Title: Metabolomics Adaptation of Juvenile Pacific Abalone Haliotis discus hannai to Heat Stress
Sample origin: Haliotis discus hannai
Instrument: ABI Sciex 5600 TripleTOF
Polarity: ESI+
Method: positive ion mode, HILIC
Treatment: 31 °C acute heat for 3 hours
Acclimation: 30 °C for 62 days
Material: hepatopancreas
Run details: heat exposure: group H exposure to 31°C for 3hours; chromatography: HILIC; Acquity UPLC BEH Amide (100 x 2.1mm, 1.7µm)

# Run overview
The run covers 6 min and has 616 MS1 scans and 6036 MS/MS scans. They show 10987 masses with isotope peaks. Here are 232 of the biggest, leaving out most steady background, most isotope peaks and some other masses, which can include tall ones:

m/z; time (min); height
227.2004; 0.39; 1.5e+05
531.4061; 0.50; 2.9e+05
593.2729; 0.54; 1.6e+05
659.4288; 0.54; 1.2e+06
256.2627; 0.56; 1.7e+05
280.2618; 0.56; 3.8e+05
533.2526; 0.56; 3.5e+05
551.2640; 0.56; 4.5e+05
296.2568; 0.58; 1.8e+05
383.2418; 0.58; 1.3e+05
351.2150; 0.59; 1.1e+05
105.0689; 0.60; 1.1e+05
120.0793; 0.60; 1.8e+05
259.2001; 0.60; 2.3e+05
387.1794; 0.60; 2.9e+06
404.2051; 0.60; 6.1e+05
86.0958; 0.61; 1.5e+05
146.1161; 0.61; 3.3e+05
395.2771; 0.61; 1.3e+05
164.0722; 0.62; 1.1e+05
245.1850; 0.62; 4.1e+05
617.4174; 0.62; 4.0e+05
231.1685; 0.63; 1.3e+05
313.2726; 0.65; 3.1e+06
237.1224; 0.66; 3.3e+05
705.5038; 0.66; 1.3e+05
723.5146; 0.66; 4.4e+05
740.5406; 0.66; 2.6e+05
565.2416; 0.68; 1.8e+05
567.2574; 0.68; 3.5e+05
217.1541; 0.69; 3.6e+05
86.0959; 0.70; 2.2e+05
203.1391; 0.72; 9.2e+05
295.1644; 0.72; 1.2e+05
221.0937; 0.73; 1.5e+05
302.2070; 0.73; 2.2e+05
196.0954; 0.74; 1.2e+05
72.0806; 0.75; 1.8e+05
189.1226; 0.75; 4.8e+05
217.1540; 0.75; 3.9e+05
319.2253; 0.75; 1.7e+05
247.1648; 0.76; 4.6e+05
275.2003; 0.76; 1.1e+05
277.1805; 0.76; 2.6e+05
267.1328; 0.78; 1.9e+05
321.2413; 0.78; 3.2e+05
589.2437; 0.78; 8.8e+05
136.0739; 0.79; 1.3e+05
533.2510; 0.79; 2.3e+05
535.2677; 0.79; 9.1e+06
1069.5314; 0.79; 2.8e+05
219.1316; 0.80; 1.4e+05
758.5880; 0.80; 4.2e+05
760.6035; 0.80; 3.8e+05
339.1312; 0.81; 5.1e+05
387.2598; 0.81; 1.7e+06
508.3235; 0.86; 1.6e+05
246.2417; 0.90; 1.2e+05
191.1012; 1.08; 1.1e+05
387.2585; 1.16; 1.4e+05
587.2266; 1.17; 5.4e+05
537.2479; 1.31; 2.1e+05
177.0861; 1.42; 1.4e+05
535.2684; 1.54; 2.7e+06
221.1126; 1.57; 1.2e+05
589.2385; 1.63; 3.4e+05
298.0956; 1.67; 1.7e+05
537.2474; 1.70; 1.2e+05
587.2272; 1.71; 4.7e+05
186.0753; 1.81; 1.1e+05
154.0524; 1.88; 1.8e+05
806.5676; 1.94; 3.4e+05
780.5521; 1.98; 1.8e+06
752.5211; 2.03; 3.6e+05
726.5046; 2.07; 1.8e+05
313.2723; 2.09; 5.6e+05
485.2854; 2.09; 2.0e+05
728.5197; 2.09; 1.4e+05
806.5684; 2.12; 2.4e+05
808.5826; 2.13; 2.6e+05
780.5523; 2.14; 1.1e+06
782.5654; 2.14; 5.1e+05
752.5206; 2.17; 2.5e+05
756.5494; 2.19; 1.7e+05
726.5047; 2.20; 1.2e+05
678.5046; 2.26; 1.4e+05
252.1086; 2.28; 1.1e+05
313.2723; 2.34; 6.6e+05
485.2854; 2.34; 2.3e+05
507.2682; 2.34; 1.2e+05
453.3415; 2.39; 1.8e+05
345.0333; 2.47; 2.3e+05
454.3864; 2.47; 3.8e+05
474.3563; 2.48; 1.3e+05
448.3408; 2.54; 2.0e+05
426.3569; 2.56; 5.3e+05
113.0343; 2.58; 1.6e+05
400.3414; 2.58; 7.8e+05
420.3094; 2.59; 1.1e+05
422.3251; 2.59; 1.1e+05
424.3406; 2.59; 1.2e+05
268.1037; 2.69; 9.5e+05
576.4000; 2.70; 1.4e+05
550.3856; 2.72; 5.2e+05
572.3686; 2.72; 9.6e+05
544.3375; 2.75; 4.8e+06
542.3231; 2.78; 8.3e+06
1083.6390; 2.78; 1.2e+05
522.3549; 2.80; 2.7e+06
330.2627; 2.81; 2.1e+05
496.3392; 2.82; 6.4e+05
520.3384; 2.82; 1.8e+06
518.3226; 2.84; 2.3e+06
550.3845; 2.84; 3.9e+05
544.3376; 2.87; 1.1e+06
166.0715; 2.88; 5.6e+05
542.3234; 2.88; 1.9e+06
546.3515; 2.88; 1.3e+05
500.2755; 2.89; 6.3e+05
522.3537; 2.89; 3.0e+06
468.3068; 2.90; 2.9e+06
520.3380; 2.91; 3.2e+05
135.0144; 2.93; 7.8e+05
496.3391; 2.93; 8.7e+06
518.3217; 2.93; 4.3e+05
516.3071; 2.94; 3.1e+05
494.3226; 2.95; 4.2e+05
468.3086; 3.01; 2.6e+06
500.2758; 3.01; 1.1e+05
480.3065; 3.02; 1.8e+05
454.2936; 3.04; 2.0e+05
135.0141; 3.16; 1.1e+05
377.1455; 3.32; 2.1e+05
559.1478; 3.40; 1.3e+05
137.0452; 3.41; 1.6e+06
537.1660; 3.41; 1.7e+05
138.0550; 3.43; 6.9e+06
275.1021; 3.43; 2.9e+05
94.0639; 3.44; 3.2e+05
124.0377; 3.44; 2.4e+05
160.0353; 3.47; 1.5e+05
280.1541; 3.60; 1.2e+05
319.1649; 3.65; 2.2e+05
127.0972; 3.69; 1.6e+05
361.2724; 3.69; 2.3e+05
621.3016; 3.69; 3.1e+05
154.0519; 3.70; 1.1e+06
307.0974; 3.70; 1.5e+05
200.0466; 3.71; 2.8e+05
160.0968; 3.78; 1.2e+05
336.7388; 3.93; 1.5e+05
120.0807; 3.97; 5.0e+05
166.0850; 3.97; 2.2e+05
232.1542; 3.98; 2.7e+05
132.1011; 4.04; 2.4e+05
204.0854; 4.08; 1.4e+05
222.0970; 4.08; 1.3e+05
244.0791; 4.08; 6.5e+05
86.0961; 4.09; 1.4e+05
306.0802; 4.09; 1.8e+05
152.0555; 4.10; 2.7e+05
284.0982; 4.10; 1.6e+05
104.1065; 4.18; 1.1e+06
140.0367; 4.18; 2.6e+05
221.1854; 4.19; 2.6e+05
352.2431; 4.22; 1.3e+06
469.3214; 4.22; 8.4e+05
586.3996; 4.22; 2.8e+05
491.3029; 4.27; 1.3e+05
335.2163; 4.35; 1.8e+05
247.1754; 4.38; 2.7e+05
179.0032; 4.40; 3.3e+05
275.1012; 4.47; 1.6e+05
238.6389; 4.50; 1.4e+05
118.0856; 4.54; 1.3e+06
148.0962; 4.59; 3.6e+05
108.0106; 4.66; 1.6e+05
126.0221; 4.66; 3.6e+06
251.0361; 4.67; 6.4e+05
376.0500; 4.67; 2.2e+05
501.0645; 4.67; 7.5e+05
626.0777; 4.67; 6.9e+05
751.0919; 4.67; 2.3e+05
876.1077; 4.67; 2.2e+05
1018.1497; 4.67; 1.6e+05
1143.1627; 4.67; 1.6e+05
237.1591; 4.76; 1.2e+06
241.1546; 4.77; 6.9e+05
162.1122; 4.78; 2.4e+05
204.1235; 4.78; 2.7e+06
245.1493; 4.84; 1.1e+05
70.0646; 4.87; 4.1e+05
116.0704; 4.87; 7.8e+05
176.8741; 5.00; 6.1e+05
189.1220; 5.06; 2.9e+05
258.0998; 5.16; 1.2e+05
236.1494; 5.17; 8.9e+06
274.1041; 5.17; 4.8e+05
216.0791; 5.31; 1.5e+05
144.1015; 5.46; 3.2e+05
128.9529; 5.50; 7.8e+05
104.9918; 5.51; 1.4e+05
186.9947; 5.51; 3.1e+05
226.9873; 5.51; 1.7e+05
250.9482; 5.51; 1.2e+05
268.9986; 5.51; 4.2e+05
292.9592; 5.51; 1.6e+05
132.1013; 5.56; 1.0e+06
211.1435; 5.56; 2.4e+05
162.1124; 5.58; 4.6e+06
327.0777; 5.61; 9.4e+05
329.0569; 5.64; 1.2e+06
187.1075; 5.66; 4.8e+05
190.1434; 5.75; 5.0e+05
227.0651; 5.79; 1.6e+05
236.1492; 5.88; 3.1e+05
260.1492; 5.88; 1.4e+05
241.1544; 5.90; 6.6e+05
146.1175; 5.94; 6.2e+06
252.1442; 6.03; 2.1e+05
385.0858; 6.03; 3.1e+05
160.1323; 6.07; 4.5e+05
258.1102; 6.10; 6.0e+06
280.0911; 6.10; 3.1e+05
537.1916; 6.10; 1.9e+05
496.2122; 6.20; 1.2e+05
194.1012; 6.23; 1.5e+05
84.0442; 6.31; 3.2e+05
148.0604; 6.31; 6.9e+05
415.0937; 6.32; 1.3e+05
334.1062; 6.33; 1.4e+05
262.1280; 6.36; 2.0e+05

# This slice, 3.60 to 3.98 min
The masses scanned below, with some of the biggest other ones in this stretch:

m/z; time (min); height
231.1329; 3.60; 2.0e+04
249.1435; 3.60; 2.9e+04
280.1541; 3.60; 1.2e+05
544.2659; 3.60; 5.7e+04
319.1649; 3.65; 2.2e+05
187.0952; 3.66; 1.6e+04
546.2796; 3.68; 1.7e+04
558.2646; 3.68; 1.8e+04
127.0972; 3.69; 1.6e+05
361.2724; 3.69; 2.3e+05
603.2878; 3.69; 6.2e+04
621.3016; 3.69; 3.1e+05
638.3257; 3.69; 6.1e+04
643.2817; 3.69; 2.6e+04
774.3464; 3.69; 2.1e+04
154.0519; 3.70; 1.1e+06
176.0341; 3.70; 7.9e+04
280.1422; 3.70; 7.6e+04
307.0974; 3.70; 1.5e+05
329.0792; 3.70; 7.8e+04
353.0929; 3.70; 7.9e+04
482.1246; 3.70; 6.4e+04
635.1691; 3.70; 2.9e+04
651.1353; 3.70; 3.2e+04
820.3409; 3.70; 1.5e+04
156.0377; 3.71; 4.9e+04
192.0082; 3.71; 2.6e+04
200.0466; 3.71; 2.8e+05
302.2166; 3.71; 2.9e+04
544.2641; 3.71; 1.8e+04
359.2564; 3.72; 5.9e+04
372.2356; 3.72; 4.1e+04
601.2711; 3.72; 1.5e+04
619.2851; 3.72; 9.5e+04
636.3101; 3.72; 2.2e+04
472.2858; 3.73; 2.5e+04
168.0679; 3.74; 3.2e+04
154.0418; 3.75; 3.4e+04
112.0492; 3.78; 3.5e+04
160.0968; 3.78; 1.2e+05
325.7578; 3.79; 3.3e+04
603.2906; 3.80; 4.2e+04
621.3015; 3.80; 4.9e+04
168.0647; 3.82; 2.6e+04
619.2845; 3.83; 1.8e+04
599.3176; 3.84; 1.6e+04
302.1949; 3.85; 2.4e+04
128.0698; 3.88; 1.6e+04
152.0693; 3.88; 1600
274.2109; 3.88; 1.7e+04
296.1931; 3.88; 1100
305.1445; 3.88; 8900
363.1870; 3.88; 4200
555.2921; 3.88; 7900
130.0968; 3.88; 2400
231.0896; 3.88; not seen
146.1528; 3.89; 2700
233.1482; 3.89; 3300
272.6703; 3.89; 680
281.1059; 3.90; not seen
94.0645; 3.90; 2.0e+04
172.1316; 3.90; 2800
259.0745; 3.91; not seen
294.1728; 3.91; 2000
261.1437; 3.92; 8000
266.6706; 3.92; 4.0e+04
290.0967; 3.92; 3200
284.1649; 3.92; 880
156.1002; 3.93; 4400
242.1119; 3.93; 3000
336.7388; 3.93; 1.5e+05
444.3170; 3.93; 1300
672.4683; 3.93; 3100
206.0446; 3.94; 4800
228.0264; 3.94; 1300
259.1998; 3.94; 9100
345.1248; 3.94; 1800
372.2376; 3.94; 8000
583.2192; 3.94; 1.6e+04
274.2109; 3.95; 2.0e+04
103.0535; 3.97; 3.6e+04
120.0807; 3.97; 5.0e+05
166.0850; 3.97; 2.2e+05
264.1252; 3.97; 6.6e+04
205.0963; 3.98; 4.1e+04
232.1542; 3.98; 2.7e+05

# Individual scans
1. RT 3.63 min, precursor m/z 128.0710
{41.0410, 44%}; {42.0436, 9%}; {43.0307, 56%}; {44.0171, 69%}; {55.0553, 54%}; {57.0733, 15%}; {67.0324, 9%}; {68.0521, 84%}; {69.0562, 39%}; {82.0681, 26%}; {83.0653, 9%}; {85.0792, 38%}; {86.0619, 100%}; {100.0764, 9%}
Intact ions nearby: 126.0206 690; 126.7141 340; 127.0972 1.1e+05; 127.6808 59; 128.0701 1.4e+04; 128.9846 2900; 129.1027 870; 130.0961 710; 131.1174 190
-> Likely formula C6H9NO2 ([M+H]+, ion C6H10NO2+). Some main peaks are unassigned, so the spectrum may be mixed.

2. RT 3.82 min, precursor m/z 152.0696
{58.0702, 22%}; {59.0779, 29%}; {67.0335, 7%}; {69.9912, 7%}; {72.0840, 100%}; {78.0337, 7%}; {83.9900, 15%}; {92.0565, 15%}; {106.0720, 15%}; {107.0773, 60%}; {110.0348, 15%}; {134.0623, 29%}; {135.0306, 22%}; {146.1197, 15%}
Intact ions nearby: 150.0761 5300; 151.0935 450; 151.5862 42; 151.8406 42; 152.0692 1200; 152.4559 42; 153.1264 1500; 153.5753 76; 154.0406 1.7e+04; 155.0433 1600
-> Best ion formula, uncertain: C8H10NO2+. Some main peaks are unassigned, so the spectrum may be mixed.

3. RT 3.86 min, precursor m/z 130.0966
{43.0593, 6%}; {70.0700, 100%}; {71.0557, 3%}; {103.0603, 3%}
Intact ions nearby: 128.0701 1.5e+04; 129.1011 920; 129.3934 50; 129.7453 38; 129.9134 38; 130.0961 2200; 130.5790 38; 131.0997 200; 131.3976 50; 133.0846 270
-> Likely formula C5H11N3O ([M+H]+, ion C5H12N3O+). Some main peaks are unassigned, so the spectrum may be mixed.

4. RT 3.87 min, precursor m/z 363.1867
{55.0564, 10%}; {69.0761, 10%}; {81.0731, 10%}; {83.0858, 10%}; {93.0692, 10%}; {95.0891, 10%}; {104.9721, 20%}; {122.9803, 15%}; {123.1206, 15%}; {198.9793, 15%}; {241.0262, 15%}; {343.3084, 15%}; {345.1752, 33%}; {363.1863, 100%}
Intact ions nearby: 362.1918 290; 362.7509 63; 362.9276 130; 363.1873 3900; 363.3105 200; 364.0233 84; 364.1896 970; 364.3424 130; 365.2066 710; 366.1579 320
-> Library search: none. No confident formula. Small ions: 83.0858 C6H11+.

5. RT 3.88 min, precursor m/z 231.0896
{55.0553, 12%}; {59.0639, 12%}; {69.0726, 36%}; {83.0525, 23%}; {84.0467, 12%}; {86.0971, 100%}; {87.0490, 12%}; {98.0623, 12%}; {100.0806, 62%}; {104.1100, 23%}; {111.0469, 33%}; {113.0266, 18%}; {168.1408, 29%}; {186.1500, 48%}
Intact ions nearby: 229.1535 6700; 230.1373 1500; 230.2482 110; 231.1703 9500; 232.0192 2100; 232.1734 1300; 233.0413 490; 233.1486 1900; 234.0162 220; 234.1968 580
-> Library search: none. No confident formula. Small ions: 98.0623 C5H8NO+, 86.0971 C5H12N+, 55.0553 C4H7+.

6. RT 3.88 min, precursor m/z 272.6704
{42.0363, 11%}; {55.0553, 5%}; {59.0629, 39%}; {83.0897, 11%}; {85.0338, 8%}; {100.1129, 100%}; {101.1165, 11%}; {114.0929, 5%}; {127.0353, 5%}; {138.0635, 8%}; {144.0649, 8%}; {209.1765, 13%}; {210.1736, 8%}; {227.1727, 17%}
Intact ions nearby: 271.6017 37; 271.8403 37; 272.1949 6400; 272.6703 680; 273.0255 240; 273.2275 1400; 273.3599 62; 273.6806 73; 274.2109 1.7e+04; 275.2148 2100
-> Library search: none. No confident formula. Small ions: 55.0553 C4H7+. The spectrum may be mixed.

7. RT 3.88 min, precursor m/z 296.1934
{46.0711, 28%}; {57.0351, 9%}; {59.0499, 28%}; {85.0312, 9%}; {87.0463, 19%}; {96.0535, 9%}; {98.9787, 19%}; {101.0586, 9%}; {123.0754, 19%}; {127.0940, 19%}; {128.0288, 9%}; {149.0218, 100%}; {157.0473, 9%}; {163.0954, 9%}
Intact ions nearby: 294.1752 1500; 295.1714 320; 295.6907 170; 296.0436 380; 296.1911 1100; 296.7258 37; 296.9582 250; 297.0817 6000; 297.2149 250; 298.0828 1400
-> Likely formula C13H27N3O3 ([M+Na]+, ion C13H27N3NaO3+). Estimated probability 0.75. Class: Carboxylic acids and derivatives. Another ion of the same compound would help confirm this.

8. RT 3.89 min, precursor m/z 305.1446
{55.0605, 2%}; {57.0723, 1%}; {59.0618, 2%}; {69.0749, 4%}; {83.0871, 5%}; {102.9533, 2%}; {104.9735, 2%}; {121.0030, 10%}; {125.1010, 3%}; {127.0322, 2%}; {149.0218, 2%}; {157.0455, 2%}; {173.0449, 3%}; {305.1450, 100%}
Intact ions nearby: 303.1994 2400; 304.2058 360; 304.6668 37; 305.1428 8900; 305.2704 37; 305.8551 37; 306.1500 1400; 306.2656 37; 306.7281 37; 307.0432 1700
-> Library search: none. No confident formula. Small ions: 83.0871 C6H11+, 59.0618 C2H7N2+.

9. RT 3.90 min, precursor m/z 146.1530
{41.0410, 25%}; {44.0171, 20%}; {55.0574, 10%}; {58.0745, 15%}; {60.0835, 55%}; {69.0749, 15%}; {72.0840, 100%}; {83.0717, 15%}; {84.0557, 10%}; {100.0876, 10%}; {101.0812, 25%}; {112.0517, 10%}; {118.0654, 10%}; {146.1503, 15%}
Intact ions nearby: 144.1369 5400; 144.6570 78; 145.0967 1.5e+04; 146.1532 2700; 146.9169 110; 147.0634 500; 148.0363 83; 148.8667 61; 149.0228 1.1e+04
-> Best ion formula, uncertain: C8H20NO+. Some main peaks are unassigned, so the spectrum may be mixed.

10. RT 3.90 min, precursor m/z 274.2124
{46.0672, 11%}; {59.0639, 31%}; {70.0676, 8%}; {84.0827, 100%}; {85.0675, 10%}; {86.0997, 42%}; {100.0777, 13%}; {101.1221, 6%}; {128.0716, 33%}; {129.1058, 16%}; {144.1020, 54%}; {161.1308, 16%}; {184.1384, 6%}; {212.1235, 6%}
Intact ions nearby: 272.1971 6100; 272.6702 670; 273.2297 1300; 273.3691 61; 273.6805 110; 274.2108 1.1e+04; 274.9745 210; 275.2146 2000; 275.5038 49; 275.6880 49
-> Appears at about the same time as scan 7, and the two masses fit one molecule, C13H27N3O3, as [M+Na]+ there and [M+H]+ here. So this ion is probably C13H28N3O3+.

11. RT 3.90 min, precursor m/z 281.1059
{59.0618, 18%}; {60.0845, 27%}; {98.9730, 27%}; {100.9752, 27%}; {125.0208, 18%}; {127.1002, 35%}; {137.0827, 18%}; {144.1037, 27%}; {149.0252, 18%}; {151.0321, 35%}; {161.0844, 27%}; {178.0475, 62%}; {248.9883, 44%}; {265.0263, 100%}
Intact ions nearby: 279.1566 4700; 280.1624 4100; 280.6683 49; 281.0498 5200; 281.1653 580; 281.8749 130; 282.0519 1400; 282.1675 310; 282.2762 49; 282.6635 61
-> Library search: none. No confident formula. Small ions: 59.0618 C2H7N2+.

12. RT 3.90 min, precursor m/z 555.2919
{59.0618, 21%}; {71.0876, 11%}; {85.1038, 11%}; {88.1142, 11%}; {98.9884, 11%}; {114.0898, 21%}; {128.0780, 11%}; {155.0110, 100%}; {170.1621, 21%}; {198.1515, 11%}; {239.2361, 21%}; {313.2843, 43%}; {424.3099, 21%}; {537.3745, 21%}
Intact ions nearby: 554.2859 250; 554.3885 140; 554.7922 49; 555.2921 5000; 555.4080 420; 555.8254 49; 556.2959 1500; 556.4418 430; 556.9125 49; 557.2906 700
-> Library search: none. No confident formula. Small ions: 88.1142 C5H14N+, 71.0876 C5H11+, 59.0618 C2H7N2+.

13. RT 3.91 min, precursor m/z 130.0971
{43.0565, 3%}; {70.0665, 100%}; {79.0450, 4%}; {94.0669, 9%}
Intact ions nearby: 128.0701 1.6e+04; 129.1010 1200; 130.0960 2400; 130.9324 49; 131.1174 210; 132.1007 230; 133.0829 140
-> Likely formula C5H11N3O ([M+H]+, ion C5H12N3O+). Estimated probability 0.86.
Possible structures for C5H12N3O [M+H]+ (probability): 1-(diaminomethylidene)pyrrolidin-1-ium-2-ol, NC(N)=[N+]1CCCC1O: 0.10; something else: 0.90

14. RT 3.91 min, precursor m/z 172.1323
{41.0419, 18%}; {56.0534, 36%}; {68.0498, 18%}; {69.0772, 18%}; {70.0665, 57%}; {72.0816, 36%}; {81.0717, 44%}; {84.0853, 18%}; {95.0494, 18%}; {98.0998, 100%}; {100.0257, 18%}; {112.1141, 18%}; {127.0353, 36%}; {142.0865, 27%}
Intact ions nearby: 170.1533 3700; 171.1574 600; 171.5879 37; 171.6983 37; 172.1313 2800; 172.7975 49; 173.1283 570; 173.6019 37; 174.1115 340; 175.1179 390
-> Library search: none. No confident formula. Small ions: 72.0816 C4H10N+.

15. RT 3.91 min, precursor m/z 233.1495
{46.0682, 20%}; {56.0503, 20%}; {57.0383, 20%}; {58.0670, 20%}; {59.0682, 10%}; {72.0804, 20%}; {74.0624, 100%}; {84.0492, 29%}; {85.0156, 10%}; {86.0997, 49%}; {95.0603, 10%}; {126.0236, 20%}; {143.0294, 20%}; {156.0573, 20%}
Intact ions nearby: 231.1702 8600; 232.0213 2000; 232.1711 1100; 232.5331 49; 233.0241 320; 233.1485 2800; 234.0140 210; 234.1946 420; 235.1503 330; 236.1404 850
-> Best ion formula, uncertain: C10H21N2O4+. Some main peaks are unassigned, so the spectrum may be mixed.

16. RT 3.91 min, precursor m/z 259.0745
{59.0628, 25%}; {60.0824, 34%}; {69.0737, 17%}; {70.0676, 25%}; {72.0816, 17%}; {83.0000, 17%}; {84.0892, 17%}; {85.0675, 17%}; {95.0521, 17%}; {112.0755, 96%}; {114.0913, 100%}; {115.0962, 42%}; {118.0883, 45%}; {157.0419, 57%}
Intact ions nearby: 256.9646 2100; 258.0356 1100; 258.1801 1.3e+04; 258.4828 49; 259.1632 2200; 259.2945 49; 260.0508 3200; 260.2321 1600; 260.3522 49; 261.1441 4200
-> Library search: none. No confident formula. Small ions: 118.0883 C5H12NO2+, 72.0816 C4H10N+, 60.0824 C3H10N+.

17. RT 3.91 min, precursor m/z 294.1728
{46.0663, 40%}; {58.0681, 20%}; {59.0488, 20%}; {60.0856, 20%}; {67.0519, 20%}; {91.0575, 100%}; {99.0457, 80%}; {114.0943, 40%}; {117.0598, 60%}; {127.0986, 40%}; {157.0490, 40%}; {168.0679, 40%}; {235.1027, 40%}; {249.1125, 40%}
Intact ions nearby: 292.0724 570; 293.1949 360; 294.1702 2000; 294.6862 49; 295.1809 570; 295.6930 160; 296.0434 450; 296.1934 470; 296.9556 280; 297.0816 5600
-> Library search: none. No confident formula. Losses from the precursor: C3H9N to 235.1027. Small ions: 59.0488 C3H7O+, 46.0663 C2H8N+.

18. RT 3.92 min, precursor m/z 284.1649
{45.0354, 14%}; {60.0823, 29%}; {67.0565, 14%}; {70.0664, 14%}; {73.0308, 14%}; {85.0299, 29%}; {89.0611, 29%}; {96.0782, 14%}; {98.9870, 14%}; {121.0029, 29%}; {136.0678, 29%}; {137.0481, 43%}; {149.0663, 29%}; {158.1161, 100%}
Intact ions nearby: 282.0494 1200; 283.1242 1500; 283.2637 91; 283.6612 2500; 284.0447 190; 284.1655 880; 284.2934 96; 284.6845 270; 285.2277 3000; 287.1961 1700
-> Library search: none. No confident formula. Small ions: 89.0611 C4H9O2+, 85.0299 C4H5O2+, 70.0664 C4H8N+, 60.0823 C3H10N+, 45.0354 C2H5O+.

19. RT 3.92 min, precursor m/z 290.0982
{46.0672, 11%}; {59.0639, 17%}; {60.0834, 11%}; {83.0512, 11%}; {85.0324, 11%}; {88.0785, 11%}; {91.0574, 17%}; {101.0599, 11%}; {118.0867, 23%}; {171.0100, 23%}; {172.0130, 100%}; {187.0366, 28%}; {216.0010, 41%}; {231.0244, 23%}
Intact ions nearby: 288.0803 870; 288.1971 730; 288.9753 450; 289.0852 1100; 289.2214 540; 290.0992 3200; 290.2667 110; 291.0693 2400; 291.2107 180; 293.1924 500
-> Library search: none. Formula candidates: C13H21ClNO2S+, score 0.09. Small ions: 118.0867 C5H12NO2+, 83.0512 C5H7O+.

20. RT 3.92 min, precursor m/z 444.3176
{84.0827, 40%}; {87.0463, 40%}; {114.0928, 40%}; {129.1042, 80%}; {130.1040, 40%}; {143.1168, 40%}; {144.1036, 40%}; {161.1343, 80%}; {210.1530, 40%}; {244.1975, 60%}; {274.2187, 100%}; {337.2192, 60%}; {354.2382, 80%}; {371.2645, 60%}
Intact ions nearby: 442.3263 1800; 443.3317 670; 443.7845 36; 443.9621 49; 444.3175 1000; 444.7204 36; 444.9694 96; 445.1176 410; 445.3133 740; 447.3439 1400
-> Best ion formula, uncertain: C21H42N5O5+. The call may need more than this one scan. Estimated probability 0.62.

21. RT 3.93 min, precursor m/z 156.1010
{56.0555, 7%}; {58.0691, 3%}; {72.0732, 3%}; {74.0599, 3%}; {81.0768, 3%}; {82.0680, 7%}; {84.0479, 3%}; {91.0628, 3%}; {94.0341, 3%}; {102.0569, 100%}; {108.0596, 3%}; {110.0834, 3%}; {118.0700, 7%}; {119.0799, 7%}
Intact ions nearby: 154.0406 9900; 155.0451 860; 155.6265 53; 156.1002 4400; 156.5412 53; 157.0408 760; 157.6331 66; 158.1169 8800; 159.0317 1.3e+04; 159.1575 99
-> Best ion formula, uncertain: C8H14NO2+. Estimated probability 0.84.

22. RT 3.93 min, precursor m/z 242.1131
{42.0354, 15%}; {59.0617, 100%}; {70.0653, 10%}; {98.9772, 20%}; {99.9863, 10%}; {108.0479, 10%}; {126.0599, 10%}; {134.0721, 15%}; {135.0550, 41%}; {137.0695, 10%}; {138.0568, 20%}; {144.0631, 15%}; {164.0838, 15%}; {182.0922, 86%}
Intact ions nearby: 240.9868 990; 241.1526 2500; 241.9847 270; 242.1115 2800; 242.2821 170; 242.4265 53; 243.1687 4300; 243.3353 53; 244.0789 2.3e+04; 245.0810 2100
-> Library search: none. Formula candidates: C10H16N3O4+, score 0.87. Top candidate: [M+H]+ of C10H15N3O4. Small ions: 70.0653 C4H8N+, 59.0617 C2H7N2+, 42.0354 C2H4N+.

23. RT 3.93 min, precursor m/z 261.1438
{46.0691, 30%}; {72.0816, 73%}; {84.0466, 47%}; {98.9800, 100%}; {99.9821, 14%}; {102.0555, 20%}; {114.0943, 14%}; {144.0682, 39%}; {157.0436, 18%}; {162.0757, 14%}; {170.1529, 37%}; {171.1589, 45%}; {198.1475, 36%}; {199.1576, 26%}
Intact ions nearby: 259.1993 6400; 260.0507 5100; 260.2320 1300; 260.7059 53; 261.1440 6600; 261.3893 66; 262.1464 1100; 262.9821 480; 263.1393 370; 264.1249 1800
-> Likely formula C11H20N2O5 ([M+H]+, ion C11H21N2O5+).

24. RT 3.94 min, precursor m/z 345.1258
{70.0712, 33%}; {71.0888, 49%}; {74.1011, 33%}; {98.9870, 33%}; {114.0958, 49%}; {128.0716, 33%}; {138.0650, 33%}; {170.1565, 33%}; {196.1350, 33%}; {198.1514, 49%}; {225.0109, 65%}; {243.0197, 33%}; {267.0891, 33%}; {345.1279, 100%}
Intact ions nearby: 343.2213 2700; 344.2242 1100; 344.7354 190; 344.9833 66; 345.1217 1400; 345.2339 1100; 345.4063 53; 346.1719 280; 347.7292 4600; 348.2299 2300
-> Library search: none. No confident formula. Small ions: 170.1565 C10H20NO+.

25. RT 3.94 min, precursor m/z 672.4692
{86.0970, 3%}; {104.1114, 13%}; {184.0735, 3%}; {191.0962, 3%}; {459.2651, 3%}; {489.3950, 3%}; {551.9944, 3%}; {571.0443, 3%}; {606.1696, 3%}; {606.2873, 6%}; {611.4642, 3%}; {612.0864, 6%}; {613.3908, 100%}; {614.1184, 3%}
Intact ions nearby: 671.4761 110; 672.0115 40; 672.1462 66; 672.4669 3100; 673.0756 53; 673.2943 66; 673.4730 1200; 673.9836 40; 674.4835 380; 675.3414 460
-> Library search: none. Formula candidates: C36H66NO10+, score 0.11.

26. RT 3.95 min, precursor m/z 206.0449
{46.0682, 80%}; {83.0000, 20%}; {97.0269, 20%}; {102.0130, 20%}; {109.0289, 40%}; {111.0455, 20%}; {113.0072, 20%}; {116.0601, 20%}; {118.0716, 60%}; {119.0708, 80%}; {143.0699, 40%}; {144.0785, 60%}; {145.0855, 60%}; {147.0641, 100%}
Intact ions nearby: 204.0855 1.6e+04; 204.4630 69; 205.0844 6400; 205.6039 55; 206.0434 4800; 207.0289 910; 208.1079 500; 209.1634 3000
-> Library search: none. No confident formula.

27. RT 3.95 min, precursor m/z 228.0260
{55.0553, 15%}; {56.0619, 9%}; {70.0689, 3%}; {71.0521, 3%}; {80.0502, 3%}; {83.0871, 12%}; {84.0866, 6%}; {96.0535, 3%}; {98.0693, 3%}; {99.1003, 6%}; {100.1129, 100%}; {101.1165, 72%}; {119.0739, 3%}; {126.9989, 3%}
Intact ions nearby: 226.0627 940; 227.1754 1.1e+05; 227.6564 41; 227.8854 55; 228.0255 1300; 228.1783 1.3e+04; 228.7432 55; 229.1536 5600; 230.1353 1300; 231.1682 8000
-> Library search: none. No confident formula. The spectrum may be mixed.

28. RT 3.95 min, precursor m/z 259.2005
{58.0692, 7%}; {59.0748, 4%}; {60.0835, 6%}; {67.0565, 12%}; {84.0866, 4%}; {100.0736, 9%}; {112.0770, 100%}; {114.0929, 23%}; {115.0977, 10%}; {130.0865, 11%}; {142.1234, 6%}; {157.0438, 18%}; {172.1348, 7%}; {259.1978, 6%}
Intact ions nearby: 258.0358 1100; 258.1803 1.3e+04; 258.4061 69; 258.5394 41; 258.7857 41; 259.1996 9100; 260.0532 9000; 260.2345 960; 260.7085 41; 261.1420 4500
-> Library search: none. Formula candidates: C13H27N2O3+, score 0.37.

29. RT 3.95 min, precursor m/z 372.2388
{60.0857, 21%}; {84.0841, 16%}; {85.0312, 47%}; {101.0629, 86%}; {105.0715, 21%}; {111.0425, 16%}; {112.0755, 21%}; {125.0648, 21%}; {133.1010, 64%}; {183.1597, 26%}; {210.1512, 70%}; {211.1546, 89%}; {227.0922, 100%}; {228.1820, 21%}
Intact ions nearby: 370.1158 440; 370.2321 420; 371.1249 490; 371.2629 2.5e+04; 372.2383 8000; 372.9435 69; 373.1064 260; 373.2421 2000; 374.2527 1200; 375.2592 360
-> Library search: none. No confident formula. Small ions: 105.0715 C8H9+.

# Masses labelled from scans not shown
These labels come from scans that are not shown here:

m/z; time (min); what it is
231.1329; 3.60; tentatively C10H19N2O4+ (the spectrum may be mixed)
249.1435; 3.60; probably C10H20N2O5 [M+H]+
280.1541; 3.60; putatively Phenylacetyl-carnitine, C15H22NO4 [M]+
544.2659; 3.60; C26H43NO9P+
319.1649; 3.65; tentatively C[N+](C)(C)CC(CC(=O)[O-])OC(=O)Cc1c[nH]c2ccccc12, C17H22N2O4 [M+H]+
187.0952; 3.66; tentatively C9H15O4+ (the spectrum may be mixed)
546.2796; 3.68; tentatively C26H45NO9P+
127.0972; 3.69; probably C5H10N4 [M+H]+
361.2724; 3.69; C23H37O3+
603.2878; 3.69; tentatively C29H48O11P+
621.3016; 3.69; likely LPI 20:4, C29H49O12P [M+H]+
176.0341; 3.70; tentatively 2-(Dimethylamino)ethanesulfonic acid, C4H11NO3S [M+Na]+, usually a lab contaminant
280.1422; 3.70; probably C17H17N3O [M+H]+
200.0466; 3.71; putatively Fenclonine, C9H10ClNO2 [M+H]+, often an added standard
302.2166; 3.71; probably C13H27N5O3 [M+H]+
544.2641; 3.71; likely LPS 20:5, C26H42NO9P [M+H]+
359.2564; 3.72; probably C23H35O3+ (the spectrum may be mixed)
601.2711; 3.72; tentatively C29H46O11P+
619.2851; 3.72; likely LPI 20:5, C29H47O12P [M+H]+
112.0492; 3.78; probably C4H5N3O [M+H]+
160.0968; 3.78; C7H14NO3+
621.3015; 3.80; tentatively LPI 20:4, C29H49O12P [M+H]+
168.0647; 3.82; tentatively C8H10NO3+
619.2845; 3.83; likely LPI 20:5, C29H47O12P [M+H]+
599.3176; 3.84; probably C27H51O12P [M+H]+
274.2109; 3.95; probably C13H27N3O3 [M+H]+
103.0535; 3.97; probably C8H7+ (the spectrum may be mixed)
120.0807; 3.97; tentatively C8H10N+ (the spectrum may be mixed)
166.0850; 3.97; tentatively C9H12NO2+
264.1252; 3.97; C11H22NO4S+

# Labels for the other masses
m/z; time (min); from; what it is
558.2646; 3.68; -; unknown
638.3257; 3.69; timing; probably [M+NH4]+ of the molecule that gives 621.3016 (likely LPI 20:4)
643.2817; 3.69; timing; probably [M+Na]+ of the molecule that gives 621.3016 (likely LPI 20:4)
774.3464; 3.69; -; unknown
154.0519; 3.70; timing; probably [M+H]+ of the molecule that gives 176.0341 (tentatively 2-(Dimethylamino)ethanesulfonic acid), usually a lab contaminant
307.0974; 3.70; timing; probably [2M+H]+ of the molecule that gives 176.0341 (tentatively 2-(Dimethylamino)ethanesulfonic acid), usually a lab contaminant
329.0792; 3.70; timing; probably [2M+Na]+ of the molecule that gives 176.0341 (tentatively 2-(Dimethylamino)ethanesulfonic acid), usually a lab contaminant
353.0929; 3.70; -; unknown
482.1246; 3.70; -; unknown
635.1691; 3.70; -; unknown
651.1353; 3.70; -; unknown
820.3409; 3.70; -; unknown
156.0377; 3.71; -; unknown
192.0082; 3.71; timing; probably [M+K]+ of the molecule that gives 176.0341 (tentatively 2-(Dimethylamino)ethanesulfonic acid), usually a lab contaminant
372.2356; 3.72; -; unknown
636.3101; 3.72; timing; probably [M+NH4]+ of the molecule that gives 619.2851 (likely LPI 20:5)
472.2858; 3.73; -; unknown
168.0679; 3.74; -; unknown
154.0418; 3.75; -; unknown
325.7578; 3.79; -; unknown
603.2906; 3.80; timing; probably [M+H-H2O]+ of the molecule that gives 621.3015 (tentatively LPI 20:4)
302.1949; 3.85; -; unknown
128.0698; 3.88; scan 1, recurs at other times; probably C6H9NO2 [M+H]+ (the spectrum may be mixed) (perhaps background, or a peak's tail)
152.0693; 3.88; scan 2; tentatively C8H10NO2+ (the spectrum may be mixed)
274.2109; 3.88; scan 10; probably C13H27N3O3 [M+H]+
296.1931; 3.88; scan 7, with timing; probably [M+Na]+ of the molecule that gives 274.2109 (C13H27N3O3)
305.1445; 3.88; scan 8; unknown
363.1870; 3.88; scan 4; unknown
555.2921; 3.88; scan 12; unknown
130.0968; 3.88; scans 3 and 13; probably C5H11N3O [M+H]+ (the spectrum may be mixed)
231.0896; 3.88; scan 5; unknown
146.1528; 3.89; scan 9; tentatively C8H20NO+ (the spectrum may be mixed)
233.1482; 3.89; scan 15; tentatively C10H21N2O4+ (the spectrum may be mixed)
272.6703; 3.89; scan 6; unknown
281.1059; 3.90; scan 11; unknown
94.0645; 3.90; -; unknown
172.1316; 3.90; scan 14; unknown
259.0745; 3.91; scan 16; unknown
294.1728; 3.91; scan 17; unknown
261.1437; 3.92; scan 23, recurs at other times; probably C11H20N2O5 [M+H]+ (perhaps background, or a peak's tail)
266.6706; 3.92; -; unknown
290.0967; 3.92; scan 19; unknown
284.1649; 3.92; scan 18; unknown
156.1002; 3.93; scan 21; tentatively C8H14NO2+
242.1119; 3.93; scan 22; unknown
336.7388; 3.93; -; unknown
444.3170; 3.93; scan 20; tentatively C21H42N5O5+
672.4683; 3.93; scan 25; unknown
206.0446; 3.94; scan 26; unknown
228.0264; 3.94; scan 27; unknown
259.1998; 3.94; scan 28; unknown
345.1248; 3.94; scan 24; unknown
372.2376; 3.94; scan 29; unknown
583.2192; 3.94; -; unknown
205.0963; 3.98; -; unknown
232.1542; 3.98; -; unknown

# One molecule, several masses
- At 3.69 min, 3 masses probably come from one molecule, likely LPI 20:4 (C29H49O12P): 621.3016 [M+H]+, 643.2817 [M+Na]+ and 638.3257 [M+NH4]+.
- At 3.70 min, 5 masses probably come from one molecule, tentatively 2-(Dimethylamino)ethanesulfonic acid (C4H11NO3S), usually a lab contaminant: 176.0341 [M+Na]+, 154.0519 [M+H]+, 192.0082 [M+K]+, 307.0974 [2M+H]+ and 329.0792 [2M+Na]+.
- At 3.72 min, 2 masses probably come from one molecule, likely LPI 20:5 (C29H47O12P): 619.2851 [M+H]+ and 636.3101 [M+NH4]+.
- At 3.80 min, 2 masses probably come from one molecule, tentatively LPI 20:4 (C29H49O12P): 621.3015 [M+H]+ and 603.2906 [M+H-H2O]+.
- At 3.88 min, 2 masses probably come from one molecule, C13H27N3O3: 274.2109 [M+H]+ and 296.1931 [M+Na]+.